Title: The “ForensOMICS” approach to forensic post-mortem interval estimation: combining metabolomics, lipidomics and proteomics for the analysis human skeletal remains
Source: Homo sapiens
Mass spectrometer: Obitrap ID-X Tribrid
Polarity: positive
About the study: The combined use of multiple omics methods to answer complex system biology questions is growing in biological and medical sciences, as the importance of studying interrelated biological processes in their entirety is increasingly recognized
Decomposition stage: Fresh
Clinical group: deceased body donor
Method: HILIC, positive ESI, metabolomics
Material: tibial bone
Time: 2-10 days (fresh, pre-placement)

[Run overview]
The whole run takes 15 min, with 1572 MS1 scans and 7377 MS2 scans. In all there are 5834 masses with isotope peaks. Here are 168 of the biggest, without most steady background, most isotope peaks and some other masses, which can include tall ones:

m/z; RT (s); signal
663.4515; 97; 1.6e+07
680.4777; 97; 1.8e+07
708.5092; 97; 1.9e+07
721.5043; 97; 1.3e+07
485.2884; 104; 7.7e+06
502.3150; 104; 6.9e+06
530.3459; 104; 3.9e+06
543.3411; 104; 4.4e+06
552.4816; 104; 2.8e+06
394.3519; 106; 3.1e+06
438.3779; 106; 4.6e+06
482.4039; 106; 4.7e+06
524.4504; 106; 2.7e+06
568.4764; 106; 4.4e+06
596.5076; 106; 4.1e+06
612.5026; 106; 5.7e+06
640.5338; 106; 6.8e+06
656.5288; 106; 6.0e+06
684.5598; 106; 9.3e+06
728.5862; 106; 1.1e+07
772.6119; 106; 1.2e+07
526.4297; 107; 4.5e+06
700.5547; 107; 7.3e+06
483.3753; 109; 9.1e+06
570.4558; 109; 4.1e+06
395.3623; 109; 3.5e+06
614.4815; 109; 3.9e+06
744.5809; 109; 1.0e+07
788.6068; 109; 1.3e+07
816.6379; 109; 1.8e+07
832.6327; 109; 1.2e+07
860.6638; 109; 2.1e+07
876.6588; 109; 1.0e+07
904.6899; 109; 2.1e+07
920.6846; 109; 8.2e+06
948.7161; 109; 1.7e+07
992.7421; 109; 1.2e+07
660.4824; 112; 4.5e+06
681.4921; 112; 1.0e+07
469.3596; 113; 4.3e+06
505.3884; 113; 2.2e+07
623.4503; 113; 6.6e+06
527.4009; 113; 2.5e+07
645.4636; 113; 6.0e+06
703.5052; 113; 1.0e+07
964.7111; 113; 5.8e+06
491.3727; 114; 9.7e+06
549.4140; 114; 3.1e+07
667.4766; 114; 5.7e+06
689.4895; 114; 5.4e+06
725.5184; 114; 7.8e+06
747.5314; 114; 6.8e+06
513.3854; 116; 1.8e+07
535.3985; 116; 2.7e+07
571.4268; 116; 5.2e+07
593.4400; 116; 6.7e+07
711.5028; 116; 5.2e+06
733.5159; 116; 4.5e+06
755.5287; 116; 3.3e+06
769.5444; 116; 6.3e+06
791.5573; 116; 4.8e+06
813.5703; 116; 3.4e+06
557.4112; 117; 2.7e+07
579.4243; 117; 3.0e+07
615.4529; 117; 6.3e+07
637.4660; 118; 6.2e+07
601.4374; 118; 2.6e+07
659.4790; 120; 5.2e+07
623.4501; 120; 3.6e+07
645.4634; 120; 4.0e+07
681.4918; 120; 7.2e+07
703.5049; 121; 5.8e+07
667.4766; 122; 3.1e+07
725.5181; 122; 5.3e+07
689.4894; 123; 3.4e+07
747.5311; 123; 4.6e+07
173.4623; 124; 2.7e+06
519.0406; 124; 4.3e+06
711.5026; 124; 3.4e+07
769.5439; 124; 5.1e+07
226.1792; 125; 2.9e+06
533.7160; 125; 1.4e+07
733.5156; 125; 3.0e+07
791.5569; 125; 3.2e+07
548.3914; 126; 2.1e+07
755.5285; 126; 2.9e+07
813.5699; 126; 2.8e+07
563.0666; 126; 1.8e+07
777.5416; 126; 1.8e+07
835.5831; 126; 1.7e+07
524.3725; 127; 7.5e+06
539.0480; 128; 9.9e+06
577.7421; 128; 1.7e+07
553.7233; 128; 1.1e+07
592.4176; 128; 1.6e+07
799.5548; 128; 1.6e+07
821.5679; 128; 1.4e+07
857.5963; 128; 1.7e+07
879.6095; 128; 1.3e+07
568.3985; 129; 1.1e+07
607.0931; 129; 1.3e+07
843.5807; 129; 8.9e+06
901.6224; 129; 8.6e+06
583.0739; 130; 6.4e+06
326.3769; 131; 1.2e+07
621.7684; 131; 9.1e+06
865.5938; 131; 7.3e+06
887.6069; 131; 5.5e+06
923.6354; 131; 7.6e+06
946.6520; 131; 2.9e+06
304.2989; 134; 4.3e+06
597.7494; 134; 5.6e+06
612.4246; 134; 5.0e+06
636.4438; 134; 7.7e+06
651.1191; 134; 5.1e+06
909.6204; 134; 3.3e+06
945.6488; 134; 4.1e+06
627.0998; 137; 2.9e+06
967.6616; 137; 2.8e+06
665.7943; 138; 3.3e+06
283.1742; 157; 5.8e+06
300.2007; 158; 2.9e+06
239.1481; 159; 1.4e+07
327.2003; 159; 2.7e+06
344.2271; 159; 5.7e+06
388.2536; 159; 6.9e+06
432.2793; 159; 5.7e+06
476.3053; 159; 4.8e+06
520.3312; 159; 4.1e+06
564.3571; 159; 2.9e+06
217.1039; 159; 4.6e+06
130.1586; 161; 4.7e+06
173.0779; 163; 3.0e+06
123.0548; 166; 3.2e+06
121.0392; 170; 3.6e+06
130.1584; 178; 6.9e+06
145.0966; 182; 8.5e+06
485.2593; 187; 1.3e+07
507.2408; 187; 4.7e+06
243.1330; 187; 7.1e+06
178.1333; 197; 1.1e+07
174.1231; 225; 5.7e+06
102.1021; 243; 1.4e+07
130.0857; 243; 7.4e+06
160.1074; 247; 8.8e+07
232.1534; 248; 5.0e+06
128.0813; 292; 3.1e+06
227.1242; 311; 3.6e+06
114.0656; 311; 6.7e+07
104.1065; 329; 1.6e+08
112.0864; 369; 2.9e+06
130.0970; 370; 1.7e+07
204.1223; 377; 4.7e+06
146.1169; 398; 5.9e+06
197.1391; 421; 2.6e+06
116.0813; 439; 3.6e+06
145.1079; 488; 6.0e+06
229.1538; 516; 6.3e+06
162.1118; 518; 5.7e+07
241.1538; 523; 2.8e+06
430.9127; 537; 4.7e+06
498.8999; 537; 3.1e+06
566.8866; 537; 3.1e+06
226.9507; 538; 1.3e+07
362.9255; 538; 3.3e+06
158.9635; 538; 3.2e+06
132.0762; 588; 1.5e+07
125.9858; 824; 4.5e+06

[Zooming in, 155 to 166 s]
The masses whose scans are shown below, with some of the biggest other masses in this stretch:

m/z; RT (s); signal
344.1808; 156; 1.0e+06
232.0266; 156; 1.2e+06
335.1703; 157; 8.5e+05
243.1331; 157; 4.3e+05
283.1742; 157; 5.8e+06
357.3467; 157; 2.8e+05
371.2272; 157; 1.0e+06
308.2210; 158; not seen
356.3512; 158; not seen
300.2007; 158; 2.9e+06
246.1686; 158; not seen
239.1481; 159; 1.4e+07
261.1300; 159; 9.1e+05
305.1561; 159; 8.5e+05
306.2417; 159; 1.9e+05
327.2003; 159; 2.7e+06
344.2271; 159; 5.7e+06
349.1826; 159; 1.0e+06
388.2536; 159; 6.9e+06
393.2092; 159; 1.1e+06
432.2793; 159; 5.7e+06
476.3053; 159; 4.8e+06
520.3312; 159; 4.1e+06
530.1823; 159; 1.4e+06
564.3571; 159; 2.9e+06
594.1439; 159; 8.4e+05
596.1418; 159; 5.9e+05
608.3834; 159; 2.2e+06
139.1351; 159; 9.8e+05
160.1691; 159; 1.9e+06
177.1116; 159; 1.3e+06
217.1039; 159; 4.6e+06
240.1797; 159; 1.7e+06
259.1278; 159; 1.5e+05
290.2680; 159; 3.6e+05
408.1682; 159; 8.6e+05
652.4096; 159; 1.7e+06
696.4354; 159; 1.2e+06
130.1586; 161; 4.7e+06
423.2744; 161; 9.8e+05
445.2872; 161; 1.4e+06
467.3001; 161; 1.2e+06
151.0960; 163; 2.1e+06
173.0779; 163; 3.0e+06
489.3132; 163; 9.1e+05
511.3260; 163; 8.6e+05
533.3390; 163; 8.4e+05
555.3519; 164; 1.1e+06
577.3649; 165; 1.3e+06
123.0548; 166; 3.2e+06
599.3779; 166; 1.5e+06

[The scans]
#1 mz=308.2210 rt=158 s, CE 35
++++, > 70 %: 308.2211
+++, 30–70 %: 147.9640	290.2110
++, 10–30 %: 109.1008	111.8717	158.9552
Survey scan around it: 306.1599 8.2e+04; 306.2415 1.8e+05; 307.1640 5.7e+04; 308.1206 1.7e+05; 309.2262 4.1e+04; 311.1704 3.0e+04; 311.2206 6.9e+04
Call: Composition C18H30NO3+; not identified further.

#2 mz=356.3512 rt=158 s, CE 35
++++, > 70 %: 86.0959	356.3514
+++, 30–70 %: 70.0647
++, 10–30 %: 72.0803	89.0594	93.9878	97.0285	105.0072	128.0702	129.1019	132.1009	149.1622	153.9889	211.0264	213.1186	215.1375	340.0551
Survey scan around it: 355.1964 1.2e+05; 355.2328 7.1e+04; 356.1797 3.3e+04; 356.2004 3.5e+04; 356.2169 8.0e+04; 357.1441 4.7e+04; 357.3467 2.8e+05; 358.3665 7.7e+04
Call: Composition C22H46NO2+; not identified further.
Fragment ions:
- 356.3514 precursor
- 132.1009 C6H14NO2+
- 86.0959 C5H12N+
- 72.0803 C4H10N+
- 70.0647 C4H8N+

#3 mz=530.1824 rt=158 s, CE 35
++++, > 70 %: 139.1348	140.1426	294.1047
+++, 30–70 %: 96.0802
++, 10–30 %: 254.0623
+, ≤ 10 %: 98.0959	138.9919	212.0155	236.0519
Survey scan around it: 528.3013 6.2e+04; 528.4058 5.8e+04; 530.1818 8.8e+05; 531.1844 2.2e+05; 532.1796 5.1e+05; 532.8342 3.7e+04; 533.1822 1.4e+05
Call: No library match. Formula: undetermined.

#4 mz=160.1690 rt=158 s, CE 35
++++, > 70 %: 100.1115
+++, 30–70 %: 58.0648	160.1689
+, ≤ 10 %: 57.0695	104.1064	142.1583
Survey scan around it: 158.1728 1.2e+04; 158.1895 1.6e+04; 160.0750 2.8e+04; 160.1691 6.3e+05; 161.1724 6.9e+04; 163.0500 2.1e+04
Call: Likely formula C9H21NO ([M+H]+, ion C9H22NO+).
Fragment ions:
- 160.1689 precursor
- 142.1583 C9H20N+ (H2O lost)
- 104.1064 C5H14NO+ (C4H8 lost)
- 100.1115 C6H14N+ (C3H8O lost)
- 58.0648 C3H8N+ (C6H14O lost)
- 57.0695 C4H9+ (C5H13NO lost)
Possible structures for C9H21NO [M+H]+ (probability):
- 15% 4-[butyl(methyl)amino]butan-2-ol, CCCCN(C)CCC(C)O (in silico)
- 85% not listed

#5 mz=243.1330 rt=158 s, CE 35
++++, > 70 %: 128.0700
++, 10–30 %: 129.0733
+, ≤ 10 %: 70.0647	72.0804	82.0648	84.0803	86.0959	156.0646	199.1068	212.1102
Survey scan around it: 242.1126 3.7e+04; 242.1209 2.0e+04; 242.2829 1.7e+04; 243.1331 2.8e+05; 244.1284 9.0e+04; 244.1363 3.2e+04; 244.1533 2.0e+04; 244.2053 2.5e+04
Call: Likely formula C11H18N2O4 ([M+H]+, ion C11H19N2O4+). Likely class: Carboxylic acids and derivatives.
Fragment ions:
- 199.1068 C9H15N2O3+ (C2H4O lost)
- 156.0646 C7H10NO3+ (C4H9NO lost)
- 128.0700 C6H10NO2+ (C5H9NO2 lost)
- 86.0959 C5H12N+ (C6H7NO4 lost)
- 84.0803 C5H10N+ (C6H9NO4 lost)
- 82.0648 C5H8N+ (C6H11NO4 lost)
- 72.0804 C4H10N+ (C7H9NO4 lost)
- 70.0647 C4H8N+ (C7H11NO4 lost)

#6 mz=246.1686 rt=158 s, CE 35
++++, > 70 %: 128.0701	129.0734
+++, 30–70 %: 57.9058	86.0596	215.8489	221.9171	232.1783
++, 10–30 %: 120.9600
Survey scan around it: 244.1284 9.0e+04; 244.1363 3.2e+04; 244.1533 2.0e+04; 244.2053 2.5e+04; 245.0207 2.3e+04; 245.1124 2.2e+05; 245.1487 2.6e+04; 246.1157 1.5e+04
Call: Composition C12H24NO4+; not identified further. This scan alone may not settle the call. Much of the strong signal is not assigned to this ion.

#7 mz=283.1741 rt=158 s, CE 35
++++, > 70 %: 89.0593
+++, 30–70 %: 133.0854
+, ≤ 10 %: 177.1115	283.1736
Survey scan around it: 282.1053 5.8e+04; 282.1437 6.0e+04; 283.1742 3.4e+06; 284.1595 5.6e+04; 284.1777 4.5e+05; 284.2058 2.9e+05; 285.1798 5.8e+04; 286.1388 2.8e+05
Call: [M+H]+ of C12H26O7, probably Hexaethylene glycol, OCCOCCOCCOCCOCCOCCO. Likely class: Organooxygen compounds.
Fragment ions:
- 283.1736 precursor
- 177.1115 C8H17O4+ (C4H10O3 lost)
- 133.0854 C6H13O3+ (C6H14O4 lost)
- 89.0593 C4H9O2+ (C8H18O5 lost)
Possible structures for C12H26O7 [M+H]+ (probability):
- 83% Hexaethylene glycol, OCCOCCOCCOCCOCCOCCO
- 17% not listed

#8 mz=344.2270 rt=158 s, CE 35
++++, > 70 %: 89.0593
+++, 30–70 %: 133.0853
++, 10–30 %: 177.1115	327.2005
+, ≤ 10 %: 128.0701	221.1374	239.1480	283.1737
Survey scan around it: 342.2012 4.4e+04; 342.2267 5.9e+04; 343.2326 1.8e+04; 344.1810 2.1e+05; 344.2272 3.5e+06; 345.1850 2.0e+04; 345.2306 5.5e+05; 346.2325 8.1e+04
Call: [M+NH4]+ of C14H30O8, probably heptaethylene glycol, OCCOCCOCCOCCOCCOCCOCCO. Likely class: Organooxygen compounds.
Fragment ions:
- 327.2005 C14H31O8+ (NH3 lost)
- 283.1737 C12H27O7+ (C2H7NO lost)
- 177.1115 C8H17O4+
- 133.0853 C6H13O3+
- 89.0593 C4H9O2+
Possible structures for C14H30O8 [M+NH4]+ (probability):
- 72% heptaethylene glycol, OCCOCCOCCOCCOCCOCCOCCO
- 28% not listed

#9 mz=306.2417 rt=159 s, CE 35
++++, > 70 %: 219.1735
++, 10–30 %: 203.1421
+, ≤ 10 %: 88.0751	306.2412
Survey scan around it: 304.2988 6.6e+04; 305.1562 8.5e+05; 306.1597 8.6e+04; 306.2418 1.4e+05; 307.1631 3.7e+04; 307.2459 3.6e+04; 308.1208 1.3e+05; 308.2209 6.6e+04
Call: Composition C19H32NO2+; not identified further. Likely class: Benzene and substituted derivatives.
Fragment ions:
- 306.2412 precursor
- 219.1735 C15H23O+ (C4H9NO lost)
- 203.1421 C14H19O+ (C5H13NO lost)
- 88.0751 C4H10NO+

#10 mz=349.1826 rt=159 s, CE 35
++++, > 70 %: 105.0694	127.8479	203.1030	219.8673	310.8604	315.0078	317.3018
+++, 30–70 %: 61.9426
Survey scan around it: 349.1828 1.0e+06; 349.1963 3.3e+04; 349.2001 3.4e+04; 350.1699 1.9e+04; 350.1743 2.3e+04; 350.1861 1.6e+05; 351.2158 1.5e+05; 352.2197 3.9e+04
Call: Elutes with scan 8, and together they fit one molecule, C14H30O8, as [M+NH4]+ there and [M+Na]+ here. That would make the ion C14H30NaO8+.

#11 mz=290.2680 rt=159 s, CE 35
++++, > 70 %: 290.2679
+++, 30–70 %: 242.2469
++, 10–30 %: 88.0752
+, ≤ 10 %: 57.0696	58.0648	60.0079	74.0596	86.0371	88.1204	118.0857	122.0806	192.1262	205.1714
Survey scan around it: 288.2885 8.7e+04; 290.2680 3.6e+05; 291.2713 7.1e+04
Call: Composition C16H36NO3+; not identified further. Likely class: Organonitrogen compounds.
Fragment ions:
- 290.2679 precursor
- 242.2469 C15H32NO+ (CH4O2 lost)
- 122.0806 C4H12NO3+ (C12H24 lost)
- 118.0857 C5H12NO2+ (C11H24O lost)
- 88.0752 C4H10NO+
- 74.0596 C3H8NO+
- 60.0079 CH2NO2+
- 58.0648 C3H8N+
- 57.0696 C4H9+

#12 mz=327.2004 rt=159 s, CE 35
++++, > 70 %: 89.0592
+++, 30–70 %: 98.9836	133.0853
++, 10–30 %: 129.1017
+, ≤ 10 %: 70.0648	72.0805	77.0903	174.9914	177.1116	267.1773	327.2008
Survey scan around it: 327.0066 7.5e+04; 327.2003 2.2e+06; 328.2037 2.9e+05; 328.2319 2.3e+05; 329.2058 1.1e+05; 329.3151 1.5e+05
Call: Appears at about the same time as scan 8, and the two masses fit one molecule, C14H30O8, as [M+NH4]+ there and [M+H]+ here. Going by this scan only: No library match. Formula: undetermined.

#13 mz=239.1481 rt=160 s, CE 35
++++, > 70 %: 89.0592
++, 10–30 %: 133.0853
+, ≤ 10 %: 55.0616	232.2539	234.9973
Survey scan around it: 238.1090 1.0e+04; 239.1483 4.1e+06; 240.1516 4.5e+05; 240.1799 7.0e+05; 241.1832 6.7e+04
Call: [M+H]+ of C10H22O6; best candidate, uncertain: pentaethylene glycol, OCCOCCOCCOCCOCCO. Likely class: Organooxygen compounds.
Fragment ions:
- 133.0853 C6H13O3+ (C4H10O3 lost)
- 89.0592 C4H9O2+ (C6H14O4 lost)
Possible structures for C10H22O6 [M+H]+ (probability):
- 68% pentaethylene glycol, OCCOCCOCCOCCOCCO
- 32% not listed

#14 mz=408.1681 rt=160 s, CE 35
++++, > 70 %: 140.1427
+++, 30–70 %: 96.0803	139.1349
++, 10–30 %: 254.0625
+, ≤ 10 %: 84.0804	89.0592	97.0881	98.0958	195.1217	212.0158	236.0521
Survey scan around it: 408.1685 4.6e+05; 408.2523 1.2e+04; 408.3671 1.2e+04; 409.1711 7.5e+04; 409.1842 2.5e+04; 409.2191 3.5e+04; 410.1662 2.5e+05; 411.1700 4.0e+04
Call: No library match. Formula: undetermined.

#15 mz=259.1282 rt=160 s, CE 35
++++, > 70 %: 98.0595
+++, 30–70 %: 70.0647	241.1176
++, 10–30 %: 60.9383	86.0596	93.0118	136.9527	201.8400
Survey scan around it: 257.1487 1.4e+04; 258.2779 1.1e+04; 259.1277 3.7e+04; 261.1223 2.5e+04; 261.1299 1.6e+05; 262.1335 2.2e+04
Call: Likely formula C11H18N2O5 ([M+H]+, ion C11H19N2O5+). Likely class: Carboxylic acids and derivatives.
Fragment ions:
- 241.1176 C11H17N2O4+ (H2O lost)
- 98.0595 C5H8NO+ (C6H11NO4 lost)
- 86.0596 C4H8NO+ (C7H11NO4 lost)
- 70.0647 C4H8N+ (C7H11NO5 lost)

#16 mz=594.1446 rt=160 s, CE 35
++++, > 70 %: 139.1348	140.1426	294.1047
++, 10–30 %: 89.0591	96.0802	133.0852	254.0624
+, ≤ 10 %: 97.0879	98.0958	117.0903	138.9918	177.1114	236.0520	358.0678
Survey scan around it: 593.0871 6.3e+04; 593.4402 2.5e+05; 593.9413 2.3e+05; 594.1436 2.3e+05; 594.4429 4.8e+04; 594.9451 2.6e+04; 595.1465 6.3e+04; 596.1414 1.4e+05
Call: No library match. Formula: undetermined. The spectrum may be mixed.

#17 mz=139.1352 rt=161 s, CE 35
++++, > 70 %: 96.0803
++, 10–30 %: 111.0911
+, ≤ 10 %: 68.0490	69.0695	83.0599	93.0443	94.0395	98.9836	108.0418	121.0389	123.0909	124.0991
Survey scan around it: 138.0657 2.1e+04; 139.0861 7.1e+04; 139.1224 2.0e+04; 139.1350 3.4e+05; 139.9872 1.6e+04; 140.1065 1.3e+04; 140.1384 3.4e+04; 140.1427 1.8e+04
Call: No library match. Formula: undetermined.

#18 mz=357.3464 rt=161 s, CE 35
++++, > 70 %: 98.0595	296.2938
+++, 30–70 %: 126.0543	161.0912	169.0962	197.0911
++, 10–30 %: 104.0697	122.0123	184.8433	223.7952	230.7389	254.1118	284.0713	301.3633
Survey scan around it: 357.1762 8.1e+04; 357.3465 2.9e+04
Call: Ion formula probably C21H45N2O2+. This scan alone may not settle the call. The spectrum may be mixed.

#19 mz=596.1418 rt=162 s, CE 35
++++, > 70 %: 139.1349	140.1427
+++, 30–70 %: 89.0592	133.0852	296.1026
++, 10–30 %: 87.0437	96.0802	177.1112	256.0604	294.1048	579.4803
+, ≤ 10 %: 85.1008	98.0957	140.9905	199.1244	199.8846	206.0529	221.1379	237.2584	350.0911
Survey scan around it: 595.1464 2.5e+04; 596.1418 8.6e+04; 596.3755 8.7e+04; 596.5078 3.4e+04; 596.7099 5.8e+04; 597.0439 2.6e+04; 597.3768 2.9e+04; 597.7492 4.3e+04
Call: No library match. Formula: undetermined. The spectrum may be mixed.

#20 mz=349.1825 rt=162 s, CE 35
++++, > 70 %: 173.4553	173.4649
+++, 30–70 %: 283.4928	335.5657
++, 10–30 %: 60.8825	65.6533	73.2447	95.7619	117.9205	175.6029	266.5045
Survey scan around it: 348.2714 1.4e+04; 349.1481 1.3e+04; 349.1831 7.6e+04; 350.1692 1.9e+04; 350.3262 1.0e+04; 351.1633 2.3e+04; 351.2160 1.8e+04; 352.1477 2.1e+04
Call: Appears at about the same time as scan 8, and the two masses fit one molecule, C14H30O8, as [M+NH4]+ there and [M+Na]+ here. The ion is then C14H30NaO8+.

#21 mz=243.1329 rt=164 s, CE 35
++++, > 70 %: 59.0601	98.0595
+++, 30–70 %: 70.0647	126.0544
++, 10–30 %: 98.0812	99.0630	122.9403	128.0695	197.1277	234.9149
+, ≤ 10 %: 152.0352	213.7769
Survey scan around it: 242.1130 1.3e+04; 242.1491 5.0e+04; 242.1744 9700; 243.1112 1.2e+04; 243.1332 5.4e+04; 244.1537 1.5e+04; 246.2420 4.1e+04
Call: Likely formula C11H18N2O4 ([M+H]+, ion C11H19N2O4+). Likely class: Carboxylic acids and derivatives.
Fragment ions:
- 197.1277 C10H17N2O2+ (CH2O2 lost)
- 128.0695 C6H10NO2+ (C5H9NO2 lost)
- 126.0544 C6H8NO2+ (C5H11NO2 lost)
- 98.0595 C5H8NO+ (C6H11NO3 lost)
- 70.0647 C4H8N+ (C7H11NO4 lost)
- 59.0601 C2H7N2+ (C9H12O4 lost)
Possible structures for C11H18N2O4 [M+H]+ (probability):
- 8% CC(C)C(NC(=O)CN1CCCC1=O)C(=O)O
- 5% CC(C)C(NC(=O)C1CCCN1C=O)C(=O)O (in silico)
- 87% not listed

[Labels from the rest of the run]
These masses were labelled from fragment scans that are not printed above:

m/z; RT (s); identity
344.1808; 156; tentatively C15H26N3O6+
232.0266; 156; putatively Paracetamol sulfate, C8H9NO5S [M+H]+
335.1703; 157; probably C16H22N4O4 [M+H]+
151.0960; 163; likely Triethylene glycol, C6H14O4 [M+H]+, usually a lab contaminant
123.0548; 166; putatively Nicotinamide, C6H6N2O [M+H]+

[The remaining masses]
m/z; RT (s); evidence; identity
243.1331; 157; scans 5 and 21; probably C11H18N2O4 [M+H]+
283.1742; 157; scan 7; likely Hexaethylene glycol, C12H26O7 [M+H]+, usually a lab contaminant
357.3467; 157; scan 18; tentatively C21H45N2O2+ (the spectrum may be mixed)
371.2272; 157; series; probably a PEG-type polymer or detergent, in a series with steps of C2H4O
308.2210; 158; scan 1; probably C18H30NO3+ (not in the survey scan, so doubtful)
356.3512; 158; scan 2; C22H46NO2+ (not in the survey scan, so doubtful)
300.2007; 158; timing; probably [M+NH4]+ of the molecule that gives 283.1742 (likely Hexaethylene glycol), usually a lab contaminant
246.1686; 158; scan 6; probably C12H24NO4+ (the spectrum may be mixed) (not in the survey scan, so doubtful)
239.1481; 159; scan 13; tentatively pentaethylene glycol, C10H22O6 [M+H]+, usually a lab contaminant
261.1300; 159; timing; probably [M+Na]+ of the molecule that gives 239.1481 (tentatively pentaethylene glycol), usually a lab contaminant
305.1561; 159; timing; probably [M+Na]+ of the molecule that gives 283.1742 (likely Hexaethylene glycol), usually a lab contaminant
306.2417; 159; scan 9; C19H32NO2+
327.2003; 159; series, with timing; probably [M+H]+ of the molecule that gives 344.2271 (likely heptaethylene glycol), usually a lab contaminant
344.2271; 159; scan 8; likely heptaethylene glycol, C14H30O8 [M+NH4]+, usually a lab contaminant
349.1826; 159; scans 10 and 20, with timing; probably [M+Na]+ of the molecule that gives 344.2271 (likely heptaethylene glycol), usually a lab contaminant
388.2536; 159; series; probably a PEG-type polymer or detergent, in a series with steps of C2H4O
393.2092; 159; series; probably a PEG-type polymer or detergent, in a series with steps of C2H4O
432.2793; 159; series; probably a PEG-type polymer or detergent, in a series with steps of C2H4O
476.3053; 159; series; probably a PEG-type polymer or detergent, in a series with steps of C2H4O
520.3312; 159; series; probably a PEG-type polymer or detergent, in a series with steps of C2H4O
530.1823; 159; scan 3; unknown
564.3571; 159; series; probably a PEG-type polymer or detergent, in a series with steps of C2H4O
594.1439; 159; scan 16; unknown
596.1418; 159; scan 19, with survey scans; probably an isotope peak of 594.1439
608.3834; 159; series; probably a PEG-type polymer or detergent, in a series with steps of C2H4O
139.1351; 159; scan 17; unknown
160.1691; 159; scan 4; probably C9H21NO [M+H]+
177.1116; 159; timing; probably an in-source fragment of the molecule that gives 344.2271 (likely heptaethylene glycol), usually a lab contaminant
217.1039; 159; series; probably a PEG-type polymer or detergent, in a series with steps of C2H4O
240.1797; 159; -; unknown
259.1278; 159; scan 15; probably C11H18N2O5 [M+H]+
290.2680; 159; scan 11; C16H36NO3+
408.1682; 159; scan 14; unknown
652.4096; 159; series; probably a PEG-type polymer or detergent, in a series with steps of C2H4O
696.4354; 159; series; probably a PEG-type polymer or detergent, in a series with steps of C2H4O
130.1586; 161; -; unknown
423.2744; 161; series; probably a PEG-type polymer or detergent, in a series with steps of C2H4O
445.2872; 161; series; probably a PEG-type polymer or detergent, in a series with steps of C2H4O
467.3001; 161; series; probably a PEG-type polymer or detergent, in a series with steps of C2H4O
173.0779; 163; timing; probably [M+Na]+ of the molecule that gives 151.0960 (likely Triethylene glycol), usually a lab contaminant
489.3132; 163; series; probably a PEG-type polymer or detergent, in a series with steps of C2H4O
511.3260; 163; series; probably a PEG-type polymer or detergent, in a series with steps of C2H4O
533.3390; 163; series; probably a PEG-type polymer or detergent, in a series with steps of C2H4O
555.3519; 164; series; probably a PEG-type polymer or detergent, in a series with steps of C2H4O
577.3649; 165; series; probably a PEG-type polymer or detergent, in a series with steps of C2H4O
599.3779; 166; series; probably a PEG-type polymer or detergent, in a series with steps of C2H4O

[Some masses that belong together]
- At 157 s, 3 masses probably come from one molecule, likely Hexaethylene glycol (C12H26O7), usually a lab contaminant: 283.1742 [M+H]+, 305.1561 [M+Na]+ and 300.2007 [M+NH4]+.
- At 159 s, 4 masses probably come from one molecule, likely heptaethylene glycol (C14H30O8), usually a lab contaminant: 344.2271 [M+NH4]+, 327.2003 [M+H]+, 349.1826 [M+Na]+ and 177.1116 fragment.
- At 159 s, 2 masses probably come from one molecule, tentatively pentaethylene glycol (C10H22O6), usually a lab contaminant: 239.1481 [M+H]+ and 261.1300 [M+Na]+.
- At 163 s, 2 masses probably come from one molecule, likely Triethylene glycol (C6H14O4), usually a lab contaminant: 151.0960 [M+H]+ and 173.0779 [M+Na]+.